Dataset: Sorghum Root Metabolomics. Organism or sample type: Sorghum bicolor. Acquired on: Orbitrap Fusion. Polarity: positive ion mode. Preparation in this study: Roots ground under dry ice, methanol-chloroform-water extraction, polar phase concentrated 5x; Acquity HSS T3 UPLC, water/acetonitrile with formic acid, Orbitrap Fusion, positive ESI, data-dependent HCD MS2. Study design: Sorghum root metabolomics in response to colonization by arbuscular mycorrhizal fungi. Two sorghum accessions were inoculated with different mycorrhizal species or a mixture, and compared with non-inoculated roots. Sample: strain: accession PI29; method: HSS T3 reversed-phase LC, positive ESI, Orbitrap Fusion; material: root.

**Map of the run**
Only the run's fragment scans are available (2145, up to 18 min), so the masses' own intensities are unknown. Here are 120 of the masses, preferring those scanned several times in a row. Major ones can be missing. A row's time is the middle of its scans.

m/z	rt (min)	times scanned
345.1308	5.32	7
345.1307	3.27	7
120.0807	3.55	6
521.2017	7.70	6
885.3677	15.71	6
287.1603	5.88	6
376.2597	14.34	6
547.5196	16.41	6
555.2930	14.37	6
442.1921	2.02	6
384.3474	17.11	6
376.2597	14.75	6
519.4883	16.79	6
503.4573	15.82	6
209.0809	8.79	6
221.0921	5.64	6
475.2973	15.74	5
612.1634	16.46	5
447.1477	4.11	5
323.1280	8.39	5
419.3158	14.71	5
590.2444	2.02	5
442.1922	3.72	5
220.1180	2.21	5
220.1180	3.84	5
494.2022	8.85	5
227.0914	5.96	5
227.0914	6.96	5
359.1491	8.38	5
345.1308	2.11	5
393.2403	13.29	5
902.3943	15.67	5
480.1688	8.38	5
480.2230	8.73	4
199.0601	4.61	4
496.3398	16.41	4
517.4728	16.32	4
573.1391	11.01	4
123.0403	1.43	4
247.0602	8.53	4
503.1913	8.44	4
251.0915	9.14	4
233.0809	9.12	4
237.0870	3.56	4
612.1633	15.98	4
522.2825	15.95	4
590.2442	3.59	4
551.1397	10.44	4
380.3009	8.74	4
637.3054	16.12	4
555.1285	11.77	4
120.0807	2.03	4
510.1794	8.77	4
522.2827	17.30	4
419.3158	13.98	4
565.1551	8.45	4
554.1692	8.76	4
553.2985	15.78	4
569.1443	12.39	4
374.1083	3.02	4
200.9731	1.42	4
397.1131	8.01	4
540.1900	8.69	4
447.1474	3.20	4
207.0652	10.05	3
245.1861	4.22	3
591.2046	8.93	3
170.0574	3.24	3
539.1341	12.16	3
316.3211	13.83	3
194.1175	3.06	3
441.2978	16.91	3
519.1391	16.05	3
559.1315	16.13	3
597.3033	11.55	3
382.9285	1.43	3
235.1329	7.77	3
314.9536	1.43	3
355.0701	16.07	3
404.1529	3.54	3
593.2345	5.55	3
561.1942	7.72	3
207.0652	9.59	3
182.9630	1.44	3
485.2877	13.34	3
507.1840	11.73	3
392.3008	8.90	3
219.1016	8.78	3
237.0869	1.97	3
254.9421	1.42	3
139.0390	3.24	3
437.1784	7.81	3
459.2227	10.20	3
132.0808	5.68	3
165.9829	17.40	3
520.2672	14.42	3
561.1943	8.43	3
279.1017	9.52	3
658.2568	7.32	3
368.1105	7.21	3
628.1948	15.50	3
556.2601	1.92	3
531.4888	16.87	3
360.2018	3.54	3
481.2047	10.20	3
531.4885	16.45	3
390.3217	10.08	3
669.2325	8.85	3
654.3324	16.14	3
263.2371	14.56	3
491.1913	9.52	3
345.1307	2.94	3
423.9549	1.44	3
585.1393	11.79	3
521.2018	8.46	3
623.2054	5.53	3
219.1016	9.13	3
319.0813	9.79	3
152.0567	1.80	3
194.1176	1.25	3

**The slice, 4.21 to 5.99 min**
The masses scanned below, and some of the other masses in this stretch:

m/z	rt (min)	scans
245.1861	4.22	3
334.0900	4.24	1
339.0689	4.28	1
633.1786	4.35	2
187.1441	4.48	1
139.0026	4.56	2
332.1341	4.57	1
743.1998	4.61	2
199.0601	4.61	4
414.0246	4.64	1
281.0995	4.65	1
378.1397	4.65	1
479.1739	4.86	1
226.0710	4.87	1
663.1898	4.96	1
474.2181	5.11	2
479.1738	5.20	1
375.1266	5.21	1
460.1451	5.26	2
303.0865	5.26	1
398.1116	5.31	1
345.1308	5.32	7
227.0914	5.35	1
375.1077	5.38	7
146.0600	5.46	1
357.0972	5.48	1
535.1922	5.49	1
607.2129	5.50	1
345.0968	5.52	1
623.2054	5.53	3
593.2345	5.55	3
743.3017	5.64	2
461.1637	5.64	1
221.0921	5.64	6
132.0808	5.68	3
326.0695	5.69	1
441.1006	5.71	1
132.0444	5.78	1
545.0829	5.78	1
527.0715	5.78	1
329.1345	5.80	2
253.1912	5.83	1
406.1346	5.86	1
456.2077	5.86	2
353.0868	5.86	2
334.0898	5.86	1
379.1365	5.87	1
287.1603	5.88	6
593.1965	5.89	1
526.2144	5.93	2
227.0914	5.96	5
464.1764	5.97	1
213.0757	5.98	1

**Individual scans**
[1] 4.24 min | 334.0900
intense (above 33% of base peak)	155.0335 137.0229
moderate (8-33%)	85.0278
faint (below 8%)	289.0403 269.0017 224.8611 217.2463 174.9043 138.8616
Ion C14H17NNaO7+, likely [M+Na]+ of C14H17NO7; structure open. This ion alone may not settle the call.
Peak formulas, by exact mass:
  155.0335 C7H7O4+
  137.0229 C7H5O3+
  85.0278 C4H5O2+

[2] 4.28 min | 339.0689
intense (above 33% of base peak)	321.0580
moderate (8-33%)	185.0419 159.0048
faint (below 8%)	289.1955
Ion C13H16NaO9+, likely [M+Na]+ of C13H16O9; structure open.
Peak formulas, by exact mass:
  321.0580 C13H14NaO8+
  185.0419 C6H10NaO5+
  159.0048 C7H4NaO3+

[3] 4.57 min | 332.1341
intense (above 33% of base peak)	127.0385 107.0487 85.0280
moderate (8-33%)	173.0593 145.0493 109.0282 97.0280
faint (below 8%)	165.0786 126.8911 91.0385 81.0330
Composition C14H22NO8+; not identified further. Class: Organooxygen compounds.
Peak formulas, by exact mass:
  173.0593 C11H9O2+
  145.0493 C6H9O4+
  127.0385 C6H7O3+
  109.0282 C6H5O2+
  107.0487 C7H7O+
  97.0280 C5H5O2+
  91.0385 C3H7O3+
  85.0280 C4H5O2+
  81.0330 C5H5O+

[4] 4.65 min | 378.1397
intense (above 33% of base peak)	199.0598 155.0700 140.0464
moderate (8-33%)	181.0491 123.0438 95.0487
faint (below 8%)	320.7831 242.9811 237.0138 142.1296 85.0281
Glucosyringic acid, COc1cc(C(=O)O)cc(OC)c1OC1OC(CO)C(O)C(O)C1O or a close isomer (C15H20O10, [M+NH4]+). Class: Tannins.
Peak formulas, by exact mass:
  199.0598 C9H11O5+
  181.0491 C9H9O4+
  155.0700 C8H11O3+
  140.0464 C7H8O3+•
  123.0438 C7H7O2+
  95.0487 C6H7O+
  85.0281 C4H5O2+
Ranked candidates for C15H20O10 [M+NH4]+:
  Glucosyringic acid, COc1cc(C(=O)O)cc(OC)c1OC1OC(CO)C(O)C(O)C1O: 0.39
  Benzoic acid + 1O, 2MeO, O-Hex, COc1cc(C(=O)OC2OC(CO)C(O)C(O)C2O)cc(OC)c1O: 0.12
  not listed: 0.49

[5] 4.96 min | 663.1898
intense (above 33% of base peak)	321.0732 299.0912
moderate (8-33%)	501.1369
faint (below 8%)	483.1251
Best ion formula, uncertain: C29H36NaO16+.
Peak formulas, by exact mass:
  501.1369 C25H25O11+
  483.1251 C23H24NaO10+
  321.0732 C17H14NaO5+
  299.0912 C17H15O5+

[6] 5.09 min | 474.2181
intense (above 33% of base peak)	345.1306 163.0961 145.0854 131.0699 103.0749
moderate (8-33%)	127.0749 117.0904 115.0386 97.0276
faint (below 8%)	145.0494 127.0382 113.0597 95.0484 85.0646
Ion C18H36NO13+, likely [M+NH4]+ of C18H32O13; structure open.
Peak formulas, by exact mass:
  163.0961 C7H15O4+
  145.0854 C7H13O3+
  145.0494 C6H9O4+
  131.0699 C6H11O3+
  127.0749 C7H11O2+
  127.0382 C6H7O3+
  117.0904 C6H13O2+
  115.0386 C5H7O3+
  113.0597 C6H9O2+
  103.0749 C5H11O2+
  97.0276 C5H5O2+
  95.0484 C6H7O+
  85.0646 C5H9O+

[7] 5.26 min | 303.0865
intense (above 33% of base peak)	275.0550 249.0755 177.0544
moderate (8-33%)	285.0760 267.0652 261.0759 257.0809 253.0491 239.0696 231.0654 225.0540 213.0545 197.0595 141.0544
Ion C16H15O6+, likely [M+H]+ of C16H14O6; structure open.
Peak formulas, by exact mass:
  275.0550 C14H11O6+
  267.0652 C16H11O4+
  257.0809 C15H13O4+
  253.0491 C15H9O4+
  249.0755 C13H13O5+
  239.0696 C15H11O3+
  231.0654 C13H11O4+
  225.0540 C14H9O3+
  213.0545 C13H9O3+
  197.0595 C13H9O2+
  177.0544 C10H9O3+
  141.0544 C7H9O3+

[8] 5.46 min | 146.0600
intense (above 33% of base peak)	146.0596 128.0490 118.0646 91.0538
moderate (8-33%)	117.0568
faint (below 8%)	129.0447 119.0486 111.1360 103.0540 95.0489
Composition C9H8NO+; not identified further. Possibly formed in the source.
Peak formulas, by exact mass:
  146.0596 precursor
  128.0490 C9H6N+
  119.0486 C8H7O+
  118.0646 C8H8N+
  117.0568 C8H7N+•
  91.0538 C7H7+

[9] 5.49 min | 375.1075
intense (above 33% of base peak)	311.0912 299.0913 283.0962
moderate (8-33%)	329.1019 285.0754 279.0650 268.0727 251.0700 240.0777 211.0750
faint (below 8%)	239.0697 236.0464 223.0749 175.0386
Ion C19H19O8+, likely [M+H]+ of C19H18O8; structure open.
Peak formulas, by exact mass:
  329.1019 C18H17O6+
  311.0912 C18H15O5+
  299.0913 C17H15O5+
  285.0754 C16H13O5+
  283.0962 C17H15O4+
  279.0650 C17H11O4+
  268.0727 C16H12O4+•
  251.0700 C16H11O3+
  240.0777 C15H12O3+•
  239.0697 C15H11O3+
  223.0749 C15H11O2+
  211.0750 C14H11O2+
  175.0386 C10H7O3+
Ranked candidates for C19H18O8 [M+H]+:
  COc1cc(C2Oc3c(OC)cc(C(=O)C(=O)O)cc3C2CO)ccc1O (in silico): 0.16
  not listed: 0.84

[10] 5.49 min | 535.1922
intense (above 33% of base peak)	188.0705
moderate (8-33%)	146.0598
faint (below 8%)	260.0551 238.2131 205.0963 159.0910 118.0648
Tentative formulas, best first: C25H31N2O11+, score 0.73. Under C25H31N2O11+: peaks explained: 205.0963 C11H13N2O2+, 188.0705 C11H10NO2+, 146.0598 C9H8NO+, 118.0648 C8H8N+. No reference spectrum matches.

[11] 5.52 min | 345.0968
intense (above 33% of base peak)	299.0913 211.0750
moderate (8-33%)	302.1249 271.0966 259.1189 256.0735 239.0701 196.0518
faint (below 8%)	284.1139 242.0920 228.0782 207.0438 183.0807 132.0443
Ion C18H17O7+, likely [M+H]+ of C18H16O7; structure open. Class: 2-arylbenzofuran flavonoids.
Peak formulas, by exact mass:
  299.0913 C17H15O5+
  239.0701 C15H11O3+
  211.0750 C14H11O2+
Ranked candidates for C18H16O7 [M+H]+:
  COc1cc(-c2oc3cc(OC)c(O)cc3c2CC(=O)O)ccc1O (in silico): 0.16
  COc1cc(C=O)cc(-c2cc(C=CC(=O)O)cc(OC)c2O)c1O: 0.07
  not listed: 0.77

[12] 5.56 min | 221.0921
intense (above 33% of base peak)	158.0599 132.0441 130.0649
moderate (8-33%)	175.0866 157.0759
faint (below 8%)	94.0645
[M+H]+ of C11H12N2O3; best candidate, uncertain: Oxindolylalanine, NC(CC1C(=O)Nc2ccccc21)C(=O)O.
Peak formulas, by exact mass:
  175.0866 C10H11N2O+
  158.0599 C10H8NO+
  157.0759 C10H9N2+
  132.0441 C8H6NO+
  130.0649 C9H8N+
Ranked candidates for C11H12N2O3 [M+H]+:
  Oxindolylalanine, NC(CC1C(=O)Nc2ccccc21)C(=O)O: 0.57
  O=C(O)C1CC2c3ccccc3NOC2N1: 0.06
  O=C(O)C1CC2(O)c3ccccc3NC2N1: 0.05
  not listed: 0.32

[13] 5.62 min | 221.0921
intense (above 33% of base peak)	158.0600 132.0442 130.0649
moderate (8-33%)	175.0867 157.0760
[M+H]+ of C11H12N2O3; best candidate, uncertain: Oxindolylalanine, NC(CC1C(=O)Nc2ccccc21)C(=O)O.
Peak formulas, by exact mass:
  175.0867 C10H11N2O+
  158.0600 C10H8NO+
  157.0760 C10H9N2+
  132.0442 C8H6NO+
  130.0649 C9H8N+
Ranked candidates for C11H12N2O3 [M+H]+:
  Oxindolylalanine, NC(CC1C(=O)Nc2ccccc21)C(=O)O: 0.57
  O=C(O)C1CC2c3ccccc3NOC2N1: 0.06
  O=C(O)C1CC2(O)c3ccccc3NC2N1: 0.05
  not listed: 0.32

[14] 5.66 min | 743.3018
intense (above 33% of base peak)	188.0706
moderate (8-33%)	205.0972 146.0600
Formula only (level 4): ion C23H50F3N4O19+; adduct uncertain.

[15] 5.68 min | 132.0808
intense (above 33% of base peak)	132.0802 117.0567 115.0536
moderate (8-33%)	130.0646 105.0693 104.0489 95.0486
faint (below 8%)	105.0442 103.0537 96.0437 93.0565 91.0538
Composition C9H10N+; not identified further. Possibly formed in the source.
Peak formulas, by exact mass:
  132.0802 precursor
  117.0567 C8H7N+•
  115.0536 C9H7+
  105.0693 C8H9+
  104.0489 C7H6N+

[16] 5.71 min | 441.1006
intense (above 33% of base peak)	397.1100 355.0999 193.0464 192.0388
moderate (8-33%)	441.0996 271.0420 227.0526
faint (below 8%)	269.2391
Ion C17H22NaO12+, likely [M+Na]+ of C17H22O12; structure open. Class: Organooxygen compounds.
Peak formulas, by exact mass:
  441.0996 precursor
  397.1100 C16H22NaO10+
  355.0999 C14H20NaO9+
  271.0420 C9H12NaO8+
  227.0526 C8H12NaO6+
  193.0464 C8H10NaO4+
  192.0388 C8H9NaO4+•
Ranked candidates for C17H22O12 [M+Na]+:
  COc1cc(O)cc(OC)c1OC1OC(COC(=O)CC(=O)O)C(O)C(O)C1O (in silico): 0.13
  COc1cc(OC2OC(COC(=O)CC(=O)O)C(O)C(O)C2O)cc(OC)c1O (in silico): 0.11
  not listed: 0.76

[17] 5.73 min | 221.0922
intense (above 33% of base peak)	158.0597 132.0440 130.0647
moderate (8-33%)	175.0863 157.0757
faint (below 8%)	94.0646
[M+H]+ of C11H12N2O3; best candidate, uncertain: Oxindolylalanine, NC(CC1C(=O)Nc2ccccc21)C(=O)O.
Peak formulas, by exact mass:
  175.0863 C10H11N2O+
  158.0597 C10H8NO+
  157.0757 C10H9N2+
  132.0440 C8H6NO+
  130.0647 C9H8N+
Ranked candidates for C11H12N2O3 [M+H]+:
  Oxindolylalanine, NC(CC1C(=O)Nc2ccccc21)C(=O)O: 0.56
  O=C(O)C1CC2c3ccccc3NOC2N1: 0.06
  O=C(O)C1CC2(O)c3ccccc3NC2N1: 0.05
  not listed: 0.33

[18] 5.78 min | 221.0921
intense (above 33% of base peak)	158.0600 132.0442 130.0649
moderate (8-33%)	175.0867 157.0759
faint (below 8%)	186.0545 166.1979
[M+H]+ of C11H12N2O3; best candidate, uncertain: Oxindolylalanine, NC(CC1C(=O)Nc2ccccc21)C(=O)O.
Peak formulas, by exact mass:
  175.0867 C10H11N2O+
  158.0600 C10H8NO+
  157.0759 C10H9N2+
  132.0442 C8H6NO+
  130.0649 C9H8N+
Ranked candidates for C11H12N2O3 [M+H]+:
  Oxindolylalanine, NC(CC1C(=O)Nc2ccccc21)C(=O)O: 0.56
  O=C(O)C1CC2c3ccccc3NOC2N1: 0.06
  O=C(O)C1CC2(O)c3ccccc3NC2N1: 0.05
  not listed: 0.33

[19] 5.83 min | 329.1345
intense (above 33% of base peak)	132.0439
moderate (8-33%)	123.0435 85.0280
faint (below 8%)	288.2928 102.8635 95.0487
Tentatively Dhurrin, N#CC(OC1OC(CO)C(O)C(O)C1O)c1ccc(O)cc1 or a related isomer (C14H17NO7, [M+NH4]+).
Peak formulas, by exact mass:
  132.0439 C8H6NO+
  123.0435 C7H7O2+
  95.0487 C6H7O+
  85.0280 C4H5O2+

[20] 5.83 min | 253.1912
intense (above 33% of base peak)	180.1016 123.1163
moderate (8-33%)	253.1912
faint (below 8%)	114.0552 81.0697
Ion C14H25N2O2+, likely [M+H]+ of C14H24N2O2; structure open.
Peak formulas, by exact mass:
  253.1912 precursor
  180.1016 C10H14NO2+
  123.1163 C9H15+
  114.0552 C5H8NO2+
  81.0697 C6H9+
Ranked candidates for C14H24N2O2 [M+H]+:
  CC1CC(=O)N(C2CC(C)(C)NC(C)(C)C2)C1=O: 0.34
  1-(2,2,6,6-tetramethylpiperidin-4-yl)piperidine-2,6-dione, CC1(C)CC(N2C(=O)CCCC2=O)CC(C)(C)N1: 0.15
  not listed: 0.51

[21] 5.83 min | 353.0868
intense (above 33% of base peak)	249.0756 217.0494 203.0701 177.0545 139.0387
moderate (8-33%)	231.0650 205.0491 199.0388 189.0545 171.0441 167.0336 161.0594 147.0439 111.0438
Ion C16H17O9+, likely [M+H]+ of C16H16O9; structure open.
Peak formulas, by exact mass:
  249.0756 C13H13O5+
  231.0650 C13H11O4+
  217.0494 C12H9O4+
  205.0491 C11H9O4+
  203.0701 C12H11O3+
  199.0388 C12H7O3+
  189.0545 C11H9O3+
  177.0545 C10H9O3+
  171.0441 C11H7O2+
  167.0336 C8H7O4+
  161.0594 C10H9O2+
  147.0439 C9H7O2+
  139.0387 C7H7O3+
  111.0438 C6H7O2+

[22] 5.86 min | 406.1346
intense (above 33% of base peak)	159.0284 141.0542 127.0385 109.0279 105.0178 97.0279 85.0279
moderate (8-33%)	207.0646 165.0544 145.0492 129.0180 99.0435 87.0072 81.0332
Ion C16H24NO11+, likely [M+NH4]+ of C16H20O11; structure open. Class: Organooxygen compounds.
Peak formulas, by exact mass:
  207.0646 C11H11O4+
  165.0544 C9H9O3+
  159.0284 C6H7O5+
  145.0492 C6H9O4+
  141.0542 C7H9O3+
  129.0180 C5H5O4+
  127.0385 C6H7O3+
  109.0279 C6H5O2+
  105.0178 C3H5O4+
  99.0435 C5H7O2+
  97.0279 C5H5O2+
  87.0072 C3H3O3+
  85.0279 C4H5O2+
  81.0332 C5H5O+
Ranked candidates for C16H20O11 [M+NH4]+:
  COc1cc(OC2OC(COC(=O)CC(=O)O)C(O)C(O)C2O)ccc1O (in silico): 0.13
  not listed: 0.87

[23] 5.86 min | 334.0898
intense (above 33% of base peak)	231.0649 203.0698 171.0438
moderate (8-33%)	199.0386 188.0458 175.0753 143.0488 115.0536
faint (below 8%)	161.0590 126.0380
Comes out with scan 19, and together they fit one molecule, C14H17NO7, as [M+NH4]+ there and [M+Na]+ here. Tentatively Dhurrin, N#CC(OC1OC(CO)C(O)C(O)C1O)c1ccc(O)cc1 or a related isomer (C14H17NO7, [M+Na]+). This scan alone may not settle the call.
Peak formulas, by exact mass:
  231.0649 C13H11O4+
  203.0698 C12H11O3+
  199.0386 C12H7O3+
  175.0753 C11H11O2+
  171.0438 C11H7O2+
  161.0590 C10H9O2+
  143.0488 C10H7O+
  115.0536 C9H7+

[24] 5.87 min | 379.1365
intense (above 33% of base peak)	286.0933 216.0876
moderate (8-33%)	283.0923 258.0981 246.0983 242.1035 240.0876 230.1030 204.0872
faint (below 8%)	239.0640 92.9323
Ion C15H19N6O6+, likely [M+H]+ of C15H18N6O6; structure open.
Peak formulas, by exact mass:
  286.0933 C13H12N5O3+
  258.0981 C12H12N5O2+
  246.0983 C11H12N5O2+
  242.1035 C12H12N5O+
  240.0876 C12H10N5O+
  230.1030 C11H12N5O+
  216.0876 C10H10N5O+
  204.0872 C9H10N5O+
Ranked candidates for C15H18N6O6 [M+H]+:
  COC(=O)NC(C(=O)O)C(O)Cc1c(C)nc2n(C)c3nc[nH]c3c(=O)n12 (in silico): 0.22
  not listed: 0.78

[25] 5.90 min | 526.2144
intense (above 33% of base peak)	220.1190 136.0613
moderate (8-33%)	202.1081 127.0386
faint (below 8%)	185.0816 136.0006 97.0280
Best ion formula, uncertain: C22H32N5O10+.
Peak formulas, by exact mass:
  220.1190 C10H14N5O+
  202.1081 C10H12N5+
  185.0816 C10H9N4+
  136.0613 C5H6N5+
  127.0386 C6H7O3+
  97.0280 C5H5O2+

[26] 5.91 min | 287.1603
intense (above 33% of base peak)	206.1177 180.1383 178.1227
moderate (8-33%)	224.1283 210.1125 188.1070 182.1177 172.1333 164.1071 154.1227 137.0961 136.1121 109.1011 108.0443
Ion C13H23N2O5+, likely [M+H]+ of C13H22N2O5; structure open. Class: Carboxylic acids and derivatives.
Peak formulas, by exact mass:
  224.1283 C12H18NO3+
  210.1125 C11H16NO3+
  206.1177 C12H16NO2+
  188.1070 C12H14NO+
  182.1177 C10H16NO2+
  180.1383 C11H18NO+
  178.1227 C11H16NO+
  172.1333 C9H18NO2+
  164.1071 C10H14NO+
  154.1227 C9H16NO+
  137.0961 C9H13O+
  136.1121 C9H14N+
  109.1011 C8H13+
  108.0443 C6H6NO+

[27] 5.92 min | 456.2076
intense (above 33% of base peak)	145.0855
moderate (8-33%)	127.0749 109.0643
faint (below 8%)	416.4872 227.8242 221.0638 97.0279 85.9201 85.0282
Ion C18H34NO12+, likely [M+NH4]+ of C18H30O12; structure open.
Peak formulas, by exact mass:
  145.0855 C7H13O3+
  127.0749 C7H11O2+
  109.0643 C7H9O+
  97.0279 C5H5O2+
  85.0282 C4H5O2+

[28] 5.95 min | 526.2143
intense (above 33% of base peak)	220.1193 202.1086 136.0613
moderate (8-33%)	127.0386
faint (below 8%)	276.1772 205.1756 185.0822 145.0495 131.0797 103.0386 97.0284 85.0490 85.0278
Best ion formula, uncertain: C22H32N5O10+.
Peak formulas, by exact mass:
  220.1193 C10H14N5O+
  202.1086 C10H12N5+
  185.0822 C10H9N4+
  136.0613 C5H6N5+
  127.0386 C6H7O3+
  97.0284 C5H5O2+

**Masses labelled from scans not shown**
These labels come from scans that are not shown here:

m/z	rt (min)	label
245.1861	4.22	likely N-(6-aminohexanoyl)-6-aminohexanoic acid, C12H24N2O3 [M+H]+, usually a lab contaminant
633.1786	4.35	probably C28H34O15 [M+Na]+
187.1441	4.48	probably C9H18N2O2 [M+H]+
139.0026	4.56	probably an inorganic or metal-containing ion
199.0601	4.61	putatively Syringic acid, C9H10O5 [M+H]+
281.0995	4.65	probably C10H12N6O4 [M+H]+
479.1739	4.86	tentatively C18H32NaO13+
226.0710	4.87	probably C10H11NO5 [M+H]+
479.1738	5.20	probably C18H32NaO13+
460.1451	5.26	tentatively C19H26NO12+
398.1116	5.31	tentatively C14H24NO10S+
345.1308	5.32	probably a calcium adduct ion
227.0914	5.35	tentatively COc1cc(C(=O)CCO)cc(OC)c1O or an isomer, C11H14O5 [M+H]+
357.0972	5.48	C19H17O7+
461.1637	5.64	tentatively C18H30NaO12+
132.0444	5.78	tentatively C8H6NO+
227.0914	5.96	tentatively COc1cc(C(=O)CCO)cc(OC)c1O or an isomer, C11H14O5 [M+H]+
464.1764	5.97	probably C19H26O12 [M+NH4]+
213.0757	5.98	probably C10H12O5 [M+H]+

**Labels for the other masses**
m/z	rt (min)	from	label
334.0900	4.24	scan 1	probably C14H17NO7 [M+Na]+
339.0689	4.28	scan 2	probably C13H16O9 [M+Na]+
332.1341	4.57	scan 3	C14H22NO8+
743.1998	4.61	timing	probably [2M+Na]+ of the molecule that gives 378.1397 (Glucosyringic acid or an isomer)
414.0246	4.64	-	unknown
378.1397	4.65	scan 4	Glucosyringic acid or an isomer, C15H20O10 [M+NH4]+
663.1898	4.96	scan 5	tentatively C29H36NaO16+
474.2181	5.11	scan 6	probably C18H32O13 [M+NH4]+
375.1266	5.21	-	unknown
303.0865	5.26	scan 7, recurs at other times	probably C16H14O6 [M+H]+ (perhaps background, or a peak's tail)
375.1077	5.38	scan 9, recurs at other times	probably C19H18O8 [M+H]+ (perhaps background, or a peak's tail)
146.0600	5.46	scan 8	C9H8NO+
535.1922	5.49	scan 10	unknown
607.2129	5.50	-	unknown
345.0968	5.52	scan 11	probably C18H16O7 [M+H]+
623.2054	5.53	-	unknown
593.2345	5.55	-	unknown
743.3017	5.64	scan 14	C23H50F3N4O19+
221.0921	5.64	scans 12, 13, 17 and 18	tentatively Oxindolylalanine, C11H12N2O3 [M+H]+
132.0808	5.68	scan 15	C9H10N+
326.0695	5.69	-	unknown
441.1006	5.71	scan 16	probably C17H22O12 [M+Na]+
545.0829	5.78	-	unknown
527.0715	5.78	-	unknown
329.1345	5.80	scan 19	tentatively Dhurrin or an isomer, C14H17NO7 [M+NH4]+
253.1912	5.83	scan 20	probably C14H24N2O2 [M+H]+
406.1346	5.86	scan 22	probably C16H20O11 [M+NH4]+
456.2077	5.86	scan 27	probably C18H30O12 [M+NH4]+
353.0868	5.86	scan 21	probably C16H16O9 [M+H]+
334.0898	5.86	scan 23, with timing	probably [M+Na]+ of the molecule that gives 329.1345 (tentatively Dhurrin or an isomer)
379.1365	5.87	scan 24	probably C15H18N6O6 [M+H]+
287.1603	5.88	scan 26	probably C13H22N2O5 [M+H]+
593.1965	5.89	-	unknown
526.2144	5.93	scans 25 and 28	tentatively C22H32N5O10+

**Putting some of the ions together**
- At 4.65 min, 2 masses probably come from one molecule, Glucosyringic acid or an isomer (C15H20O10): 378.1397 [M+NH4]+ and 743.1998 [2M+Na]+.
- At 5.80 min, 2 masses probably come from one molecule, tentatively Dhurrin or an isomer (C14H17NO7): 329.1345 [M+NH4]+ and 334.0898 [M+Na]+.